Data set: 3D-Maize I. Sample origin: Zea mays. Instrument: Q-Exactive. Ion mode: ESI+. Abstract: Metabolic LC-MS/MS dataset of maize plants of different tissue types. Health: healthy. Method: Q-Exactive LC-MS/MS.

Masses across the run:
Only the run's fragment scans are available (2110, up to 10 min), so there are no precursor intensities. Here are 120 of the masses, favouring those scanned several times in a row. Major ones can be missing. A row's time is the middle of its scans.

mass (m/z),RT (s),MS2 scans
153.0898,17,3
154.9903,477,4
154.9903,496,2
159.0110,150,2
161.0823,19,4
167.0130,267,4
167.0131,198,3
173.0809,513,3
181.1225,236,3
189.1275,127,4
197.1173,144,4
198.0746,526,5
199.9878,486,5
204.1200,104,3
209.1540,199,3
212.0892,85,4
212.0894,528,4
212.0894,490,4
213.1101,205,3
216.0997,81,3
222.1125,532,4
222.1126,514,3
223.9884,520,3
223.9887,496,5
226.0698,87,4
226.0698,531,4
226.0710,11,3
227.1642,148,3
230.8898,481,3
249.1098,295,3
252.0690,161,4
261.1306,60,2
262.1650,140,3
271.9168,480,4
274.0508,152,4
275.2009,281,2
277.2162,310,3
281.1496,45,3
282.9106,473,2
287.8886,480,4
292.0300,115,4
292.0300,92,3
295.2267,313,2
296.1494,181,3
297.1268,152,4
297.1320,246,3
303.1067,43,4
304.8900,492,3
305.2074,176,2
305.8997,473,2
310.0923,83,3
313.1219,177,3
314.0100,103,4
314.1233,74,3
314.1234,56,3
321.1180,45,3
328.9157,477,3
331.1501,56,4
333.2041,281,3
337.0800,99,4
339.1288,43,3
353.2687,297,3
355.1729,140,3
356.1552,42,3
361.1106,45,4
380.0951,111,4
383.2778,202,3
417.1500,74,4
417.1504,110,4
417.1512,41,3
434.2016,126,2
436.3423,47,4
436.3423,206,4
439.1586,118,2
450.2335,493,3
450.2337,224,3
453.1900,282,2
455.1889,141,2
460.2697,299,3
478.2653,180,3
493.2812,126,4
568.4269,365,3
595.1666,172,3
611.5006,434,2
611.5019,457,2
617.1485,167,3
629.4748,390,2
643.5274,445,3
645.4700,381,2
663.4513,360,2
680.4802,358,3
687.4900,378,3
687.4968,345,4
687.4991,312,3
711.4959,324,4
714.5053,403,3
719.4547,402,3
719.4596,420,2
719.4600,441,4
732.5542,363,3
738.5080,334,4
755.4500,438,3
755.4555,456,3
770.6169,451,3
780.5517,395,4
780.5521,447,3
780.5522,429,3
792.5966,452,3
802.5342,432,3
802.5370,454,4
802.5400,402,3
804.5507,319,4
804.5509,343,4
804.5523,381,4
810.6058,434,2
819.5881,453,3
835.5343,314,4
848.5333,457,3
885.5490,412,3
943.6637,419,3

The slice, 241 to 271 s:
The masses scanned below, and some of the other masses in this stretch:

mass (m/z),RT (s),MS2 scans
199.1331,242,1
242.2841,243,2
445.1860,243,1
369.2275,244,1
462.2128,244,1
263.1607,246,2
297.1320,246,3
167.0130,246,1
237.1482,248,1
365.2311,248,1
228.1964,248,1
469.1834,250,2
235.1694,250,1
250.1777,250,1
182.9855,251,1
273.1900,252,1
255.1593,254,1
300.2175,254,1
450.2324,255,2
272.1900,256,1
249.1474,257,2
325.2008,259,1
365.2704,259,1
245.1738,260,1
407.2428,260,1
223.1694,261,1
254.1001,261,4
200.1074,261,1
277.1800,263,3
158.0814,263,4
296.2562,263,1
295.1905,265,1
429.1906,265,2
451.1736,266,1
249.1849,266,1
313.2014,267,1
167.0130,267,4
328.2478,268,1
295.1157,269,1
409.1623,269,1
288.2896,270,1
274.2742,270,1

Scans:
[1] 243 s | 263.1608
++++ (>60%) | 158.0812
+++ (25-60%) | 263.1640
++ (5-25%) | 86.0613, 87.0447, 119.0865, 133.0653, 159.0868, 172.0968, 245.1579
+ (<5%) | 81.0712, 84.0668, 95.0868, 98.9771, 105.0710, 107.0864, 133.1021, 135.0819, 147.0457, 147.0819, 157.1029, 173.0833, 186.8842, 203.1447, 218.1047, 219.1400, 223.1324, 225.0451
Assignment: Ion formula probably C11H23N2O5+. A better scan would help confirm this. Estimated probability 0.75.
Annotated peaks:
- 86.0613 C4H8NO+
- 87.0447 C4H7O2+
- 119.0865 C9H11+
- 133.0653 C9H9O+
- 158.0812 C7H12NO3+
- 172.0968 C8H14NO3+ loss of C3H9NO2
- 263.1640 C11H23N2O5+ precursor

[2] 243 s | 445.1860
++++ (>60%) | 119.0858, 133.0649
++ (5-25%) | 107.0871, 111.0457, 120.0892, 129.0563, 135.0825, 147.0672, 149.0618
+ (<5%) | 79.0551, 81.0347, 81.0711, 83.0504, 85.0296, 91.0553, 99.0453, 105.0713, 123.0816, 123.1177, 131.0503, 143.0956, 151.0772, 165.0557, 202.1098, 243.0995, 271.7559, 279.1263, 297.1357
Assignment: Ion formula probably C24H29O8+. Another ion of the same compound would help confirm this. Estimated probability 0.59.
Annotated peaks:
- 119.0858 C9H11+
- 133.0649 C9H9O+

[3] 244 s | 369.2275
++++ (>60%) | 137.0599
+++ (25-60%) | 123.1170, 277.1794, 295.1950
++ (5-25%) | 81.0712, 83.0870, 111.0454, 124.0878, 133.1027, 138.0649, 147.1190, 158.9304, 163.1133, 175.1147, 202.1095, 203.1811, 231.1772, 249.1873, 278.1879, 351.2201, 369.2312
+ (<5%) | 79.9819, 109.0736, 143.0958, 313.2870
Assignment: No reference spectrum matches. Ranked ion formulas (unconfirmed): C20H33O6+ 0.69; C21H29N4O2+ 0.08. Assuming C20H33O6+: fragments: 277.1794 C17H25O3+, 163.1133 C11H15O+, 137.0599 C8H9O2+, 123.1170 C9H15+, 111.0454 C6H7O2+.

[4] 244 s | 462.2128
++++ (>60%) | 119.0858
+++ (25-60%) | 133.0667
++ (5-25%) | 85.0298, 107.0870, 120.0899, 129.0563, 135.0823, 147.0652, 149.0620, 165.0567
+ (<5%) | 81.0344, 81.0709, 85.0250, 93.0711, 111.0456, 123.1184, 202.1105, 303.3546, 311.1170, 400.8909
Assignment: C24H32NO8+; most likely C24H28O8 as [M+NH4]+. No structure assigned. A better scan would help confirm this. Estimated probability 0.86.
Annotated peaks:
- 119.0858 C9H11+
- 147.0652 C6H11O4+

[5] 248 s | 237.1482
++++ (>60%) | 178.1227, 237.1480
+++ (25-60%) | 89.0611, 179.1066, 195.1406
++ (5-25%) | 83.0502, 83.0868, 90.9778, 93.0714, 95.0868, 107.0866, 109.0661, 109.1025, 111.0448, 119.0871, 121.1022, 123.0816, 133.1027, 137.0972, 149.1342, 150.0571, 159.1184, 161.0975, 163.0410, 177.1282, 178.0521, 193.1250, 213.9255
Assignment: Ion formula C14H21O3+; adduct and structure open. A better scan would help confirm this.

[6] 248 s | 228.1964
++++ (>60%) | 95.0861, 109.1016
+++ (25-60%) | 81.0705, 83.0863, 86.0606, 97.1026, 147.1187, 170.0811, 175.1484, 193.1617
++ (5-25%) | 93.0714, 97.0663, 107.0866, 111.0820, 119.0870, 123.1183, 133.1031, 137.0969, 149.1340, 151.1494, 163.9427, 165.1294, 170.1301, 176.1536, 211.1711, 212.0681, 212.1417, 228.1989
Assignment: Likely 1-(heptan-2-ylamino)cyclopentane-1-carboxylic acid, CCCCCC(C)NC1(C(=O)O)CCCC1 (C13H25NO2, [M+H]+). A better scan would help confirm this. Estimated probability 0.77.
Annotated peaks:
- 81.0705 C6H9+
- 83.0863 C6H11+
- 86.0606 C4H8NO+
- 95.0861 C7H11+
- 107.0866 C8H11+
- 109.1016 C8H13+
- 151.1494 C11H19+ loss of C2H7NO2
- 175.1484 C13H19+ loss of 2 H2O + NH3
- 228.1989 C13H26NO2+ precursor
Possible structures for C13H25NO2 [M+H]+ (probability):
- 0.77 1-(heptan-2-ylamino)cyclopentane-1-carboxylic acid, CCCCCC(C)NC1(C(=O)O)CCCC1
- 0.23 other

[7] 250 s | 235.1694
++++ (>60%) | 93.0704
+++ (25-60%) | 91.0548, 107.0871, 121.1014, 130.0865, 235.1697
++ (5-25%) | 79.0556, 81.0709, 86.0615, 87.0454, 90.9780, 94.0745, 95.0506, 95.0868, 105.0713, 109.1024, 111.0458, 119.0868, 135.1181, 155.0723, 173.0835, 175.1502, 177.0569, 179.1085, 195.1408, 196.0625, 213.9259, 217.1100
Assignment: Ion formula C15H23O2+; adduct and structure open.

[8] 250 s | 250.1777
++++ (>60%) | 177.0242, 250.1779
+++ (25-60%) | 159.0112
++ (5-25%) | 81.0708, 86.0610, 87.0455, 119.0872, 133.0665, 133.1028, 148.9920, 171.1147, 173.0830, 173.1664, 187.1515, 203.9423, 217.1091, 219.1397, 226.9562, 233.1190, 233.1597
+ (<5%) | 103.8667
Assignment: Elutes with scan 6, and together they fit one molecule, C13H25NO2, as [M+H]+ there and [M+Na]+ here. The ion is then C13H25NNaO2+.

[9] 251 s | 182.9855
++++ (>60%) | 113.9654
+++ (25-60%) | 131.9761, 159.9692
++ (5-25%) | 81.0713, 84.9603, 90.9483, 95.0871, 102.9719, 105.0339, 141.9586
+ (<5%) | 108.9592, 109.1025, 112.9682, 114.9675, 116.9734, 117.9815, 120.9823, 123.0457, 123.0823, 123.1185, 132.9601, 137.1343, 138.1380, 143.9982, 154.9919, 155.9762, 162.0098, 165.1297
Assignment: Reads as inorganic or metal-containing ion. Estimated probability 0.80.

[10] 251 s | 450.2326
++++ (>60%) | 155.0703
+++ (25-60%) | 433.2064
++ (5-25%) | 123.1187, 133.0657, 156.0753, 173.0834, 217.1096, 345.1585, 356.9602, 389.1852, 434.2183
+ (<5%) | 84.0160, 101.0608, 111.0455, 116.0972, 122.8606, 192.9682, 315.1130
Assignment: Likely 1,4,7,14,17,20-hexaoxacyclohexacosane-8,13,21,26-tetrone, O=C1CCCCC(=O)OCCOCCOC(=O)CCCCC(=O)OCCOCCO1 (C20H32O10, [M+NH4]+). Estimated probability 0.72. Class: Carboxylic acids and derivatives.
Annotated peaks:
- 133.0657 C9H9O+
- 155.0703 C8H11O3+
- 173.0834 C11H11NO+•
- 433.2064 C20H33O10+ loss of NH3
Possible structures for C20H32O10 [M+NH4]+ (probability):
- 0.72 1,4,7,14,17,20-hexaoxacyclohexacosane-8,13,21,26-tetrone, O=C1CCCCC(=O)OCCOCCOC(=O)CCCCC(=O)OCCOCCO1
- 0.28 other

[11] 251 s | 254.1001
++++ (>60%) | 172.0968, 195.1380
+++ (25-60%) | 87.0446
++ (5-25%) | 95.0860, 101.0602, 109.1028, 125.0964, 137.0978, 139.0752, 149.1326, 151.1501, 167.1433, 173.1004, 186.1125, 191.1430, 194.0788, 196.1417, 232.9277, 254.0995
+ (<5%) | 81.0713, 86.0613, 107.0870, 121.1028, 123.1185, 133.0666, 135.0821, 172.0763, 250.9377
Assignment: C10H17NNaO5+; most likely C10H17NO5 as [M+Na]+. No structure assigned. Estimated probability 0.75.
Annotated peaks:
- 87.0446 C4H7O2+
- 95.0860 C7H11+
- 101.0602 C5H9O2+
- 125.0964 C8H13O+
- 139.0752 C8H11O2+
- 172.0968 C8H14NO3+ loss of C2H3NaO2
- 186.1125 C9H16NO3+ loss of CHNaO2
- 194.0788 C8H13NNaO3+ loss of C2H4O2
- 254.0995 C10H17NNaO5+ precursor
Possible structures for C10H17NO5 [M+Na]+ (probability):
- 0.38 2-[acetyl(2-acetyloxyethyl)amino]ethyl acetate, CC(=O)OCCN(CCOC(C)=O)C(C)=O
- 0.62 other

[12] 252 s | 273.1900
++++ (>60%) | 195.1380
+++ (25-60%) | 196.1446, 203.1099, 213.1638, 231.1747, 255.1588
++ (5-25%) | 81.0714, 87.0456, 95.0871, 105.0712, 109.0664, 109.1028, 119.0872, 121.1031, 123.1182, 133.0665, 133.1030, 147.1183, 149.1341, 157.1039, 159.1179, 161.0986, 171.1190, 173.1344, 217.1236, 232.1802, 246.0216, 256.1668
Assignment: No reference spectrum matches. No formula scored well.

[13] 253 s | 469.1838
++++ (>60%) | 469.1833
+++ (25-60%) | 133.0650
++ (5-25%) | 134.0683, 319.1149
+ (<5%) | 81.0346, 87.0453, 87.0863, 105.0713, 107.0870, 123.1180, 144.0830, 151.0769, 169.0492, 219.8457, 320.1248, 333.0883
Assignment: Ion formula probably C24H30NaO8+. Estimated probability 0.54.
Annotated peaks:
- 133.0650 C9H9O+
- 319.1149 C15H20NaO6+
- 469.1833 C24H30NaO8+ precursor

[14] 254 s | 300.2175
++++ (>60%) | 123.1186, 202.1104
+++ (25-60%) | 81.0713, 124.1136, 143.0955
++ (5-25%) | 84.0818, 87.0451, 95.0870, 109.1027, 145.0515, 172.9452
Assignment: Ion formula probably C16H30NO4+. A better scan would help confirm this. Some main peaks are unassigned, so the spectrum may be mixed.

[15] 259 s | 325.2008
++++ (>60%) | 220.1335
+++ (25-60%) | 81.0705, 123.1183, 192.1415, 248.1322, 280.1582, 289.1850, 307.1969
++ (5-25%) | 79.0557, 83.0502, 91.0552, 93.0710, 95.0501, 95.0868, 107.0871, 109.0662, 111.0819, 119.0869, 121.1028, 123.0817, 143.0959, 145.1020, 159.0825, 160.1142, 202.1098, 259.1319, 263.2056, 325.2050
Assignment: Ion formula probably C18H29O5+. Some main peaks are unassigned, so the spectrum may be mixed.

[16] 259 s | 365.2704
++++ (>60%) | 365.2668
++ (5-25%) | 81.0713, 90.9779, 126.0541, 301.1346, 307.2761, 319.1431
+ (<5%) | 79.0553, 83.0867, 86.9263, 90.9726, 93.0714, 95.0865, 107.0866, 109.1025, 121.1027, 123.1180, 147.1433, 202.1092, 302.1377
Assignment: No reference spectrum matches. No formula scored well. Small ions: 107.0866 C8H11+, 95.0865 C7H11+.

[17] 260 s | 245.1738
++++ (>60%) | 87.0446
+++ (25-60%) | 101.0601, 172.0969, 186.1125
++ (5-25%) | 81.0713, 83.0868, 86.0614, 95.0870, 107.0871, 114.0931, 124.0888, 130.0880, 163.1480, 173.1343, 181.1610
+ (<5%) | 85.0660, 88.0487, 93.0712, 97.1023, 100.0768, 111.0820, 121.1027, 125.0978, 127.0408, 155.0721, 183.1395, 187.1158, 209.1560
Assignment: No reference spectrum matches. No formula scored well. Small ions: 101.0601 C5H9O2+, 87.0446 C4H7O2+.

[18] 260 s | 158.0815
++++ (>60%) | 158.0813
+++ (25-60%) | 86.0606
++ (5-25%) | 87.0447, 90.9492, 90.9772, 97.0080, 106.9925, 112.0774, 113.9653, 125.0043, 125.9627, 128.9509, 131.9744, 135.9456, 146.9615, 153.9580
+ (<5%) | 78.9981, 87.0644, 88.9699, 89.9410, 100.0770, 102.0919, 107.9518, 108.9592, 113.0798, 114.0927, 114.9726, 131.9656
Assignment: Ion formula probably C7H12NO3+. Another ion of the same compound would help confirm this.

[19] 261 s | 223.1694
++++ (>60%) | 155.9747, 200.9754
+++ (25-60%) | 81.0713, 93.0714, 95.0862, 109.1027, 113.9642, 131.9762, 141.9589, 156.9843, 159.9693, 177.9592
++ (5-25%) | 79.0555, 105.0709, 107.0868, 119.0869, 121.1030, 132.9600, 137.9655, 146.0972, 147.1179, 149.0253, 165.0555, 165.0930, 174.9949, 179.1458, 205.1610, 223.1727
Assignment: Ion formula probably C14H23O2+. Some main peaks are unassigned, so the spectrum may be mixed.

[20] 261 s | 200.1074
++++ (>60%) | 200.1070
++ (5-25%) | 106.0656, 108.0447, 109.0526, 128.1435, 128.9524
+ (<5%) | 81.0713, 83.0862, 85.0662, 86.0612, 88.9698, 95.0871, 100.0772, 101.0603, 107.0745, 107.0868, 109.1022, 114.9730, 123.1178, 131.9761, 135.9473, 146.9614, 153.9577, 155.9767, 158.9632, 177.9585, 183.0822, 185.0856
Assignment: C13H14NO+; most likely C13H13NO as [M+H]+. No structure assigned.

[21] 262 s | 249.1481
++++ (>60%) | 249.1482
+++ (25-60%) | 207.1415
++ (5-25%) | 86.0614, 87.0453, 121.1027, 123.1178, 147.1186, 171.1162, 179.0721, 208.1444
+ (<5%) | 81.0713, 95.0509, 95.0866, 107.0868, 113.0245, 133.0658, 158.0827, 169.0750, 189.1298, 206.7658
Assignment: Ion formula probably C15H21O3+. May be an in-source fragment.

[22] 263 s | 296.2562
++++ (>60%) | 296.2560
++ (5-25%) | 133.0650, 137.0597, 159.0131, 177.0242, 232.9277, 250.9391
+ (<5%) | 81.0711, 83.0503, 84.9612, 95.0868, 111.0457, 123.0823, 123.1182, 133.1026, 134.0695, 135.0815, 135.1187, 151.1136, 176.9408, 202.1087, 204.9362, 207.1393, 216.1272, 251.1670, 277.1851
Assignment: Ion formula probably C16H35NNaO2+. Another ion of the same compound would help confirm this.

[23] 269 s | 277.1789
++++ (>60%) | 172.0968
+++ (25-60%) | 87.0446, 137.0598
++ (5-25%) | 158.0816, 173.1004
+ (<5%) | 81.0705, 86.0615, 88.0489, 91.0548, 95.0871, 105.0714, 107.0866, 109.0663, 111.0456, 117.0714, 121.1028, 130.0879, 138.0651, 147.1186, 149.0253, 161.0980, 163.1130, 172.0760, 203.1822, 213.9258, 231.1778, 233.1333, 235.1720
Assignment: C17H25O3+; most likely C17H24O3 as [M+H]+. No structure assigned. Some main peaks are unassigned, so the spectrum may be mixed.

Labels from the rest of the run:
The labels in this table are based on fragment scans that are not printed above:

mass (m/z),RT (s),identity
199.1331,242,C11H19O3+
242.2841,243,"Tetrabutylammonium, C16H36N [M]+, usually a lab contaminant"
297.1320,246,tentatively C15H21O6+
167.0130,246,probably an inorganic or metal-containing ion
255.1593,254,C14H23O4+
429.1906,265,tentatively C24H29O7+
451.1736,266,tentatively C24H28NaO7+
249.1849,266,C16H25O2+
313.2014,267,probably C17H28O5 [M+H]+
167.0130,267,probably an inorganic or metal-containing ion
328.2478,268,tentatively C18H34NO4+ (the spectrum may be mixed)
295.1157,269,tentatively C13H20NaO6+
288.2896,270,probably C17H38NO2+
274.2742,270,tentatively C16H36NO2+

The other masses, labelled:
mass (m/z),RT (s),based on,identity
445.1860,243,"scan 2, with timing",probably [M+H]+ of the molecule that gives 462.2128 (C24H28O8)
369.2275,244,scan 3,unassigned
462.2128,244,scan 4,probably C24H28O8 [M+NH4]+
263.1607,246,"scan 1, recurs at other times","tentatively C11H23N2O5+ (perhaps background, or a peak's tail)"
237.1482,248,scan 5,probably C14H21O3+
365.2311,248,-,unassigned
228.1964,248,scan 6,"likely 1-(heptan-2-ylamino)cyclopentane-1-carboxylic acid, C13H25NO2 [M+H]+"
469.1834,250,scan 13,tentatively C24H30NaO8+
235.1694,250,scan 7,probably C15H23O2+
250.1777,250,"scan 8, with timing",probably [M+Na]+ of the molecule that gives 228.1964 (C13H25NO2)
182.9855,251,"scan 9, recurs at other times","probably an inorganic or metal-containing ion (perhaps background, or a peak's tail)"
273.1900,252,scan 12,unassigned
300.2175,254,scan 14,tentatively C16H30NO4+ (the spectrum may be mixed)
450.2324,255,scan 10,"likely 1,4,7,14,17,20-hexaoxacyclohexacosane-8,13,21,26-tetrone, C20H32O10 [M+NH4]+, usually a lab contaminant"
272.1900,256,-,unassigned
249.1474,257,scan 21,tentatively C15H21O3+
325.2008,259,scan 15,tentatively C18H29O5+ (the spectrum may be mixed)
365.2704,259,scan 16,unassigned
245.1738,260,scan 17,unassigned
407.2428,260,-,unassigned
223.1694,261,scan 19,tentatively C14H23O2+ (the spectrum may be mixed)
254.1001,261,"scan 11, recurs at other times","probably C10H17NO5 [M+Na]+ (perhaps background, or a peak's tail)"
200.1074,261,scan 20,probably C13H13NO [M+H]+
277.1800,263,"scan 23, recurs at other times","probably C17H24O3 [M+H]+ (the spectrum may be mixed) (perhaps background, or a peak's tail)"
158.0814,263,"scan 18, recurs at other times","tentatively C7H12NO3+ (perhaps background, or a peak's tail)"
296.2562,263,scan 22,tentatively C16H35NNaO2+
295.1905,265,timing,probably [M+H-H2O]+ of the molecule that gives 313.2014 (C17H28O5)
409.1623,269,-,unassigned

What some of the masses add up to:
- At 244 s, 2 masses probably come from one molecule, C24H28O8: 462.2128 [M+NH4]+ and 445.1860 [M+H]+.
- At 248 s, 2 masses probably come from one molecule, likely 1-(heptan-2-ylamino)cyclopentane-1-carboxylic acid (C13H25NO2): 228.1964 [M+H]+ and 250.1777 [M+Na]+.
- At 267 s, 2 masses probably come from one molecule, C17H28O5: 313.2014 [M+H]+ and 295.1905 [M+H-H2O]+.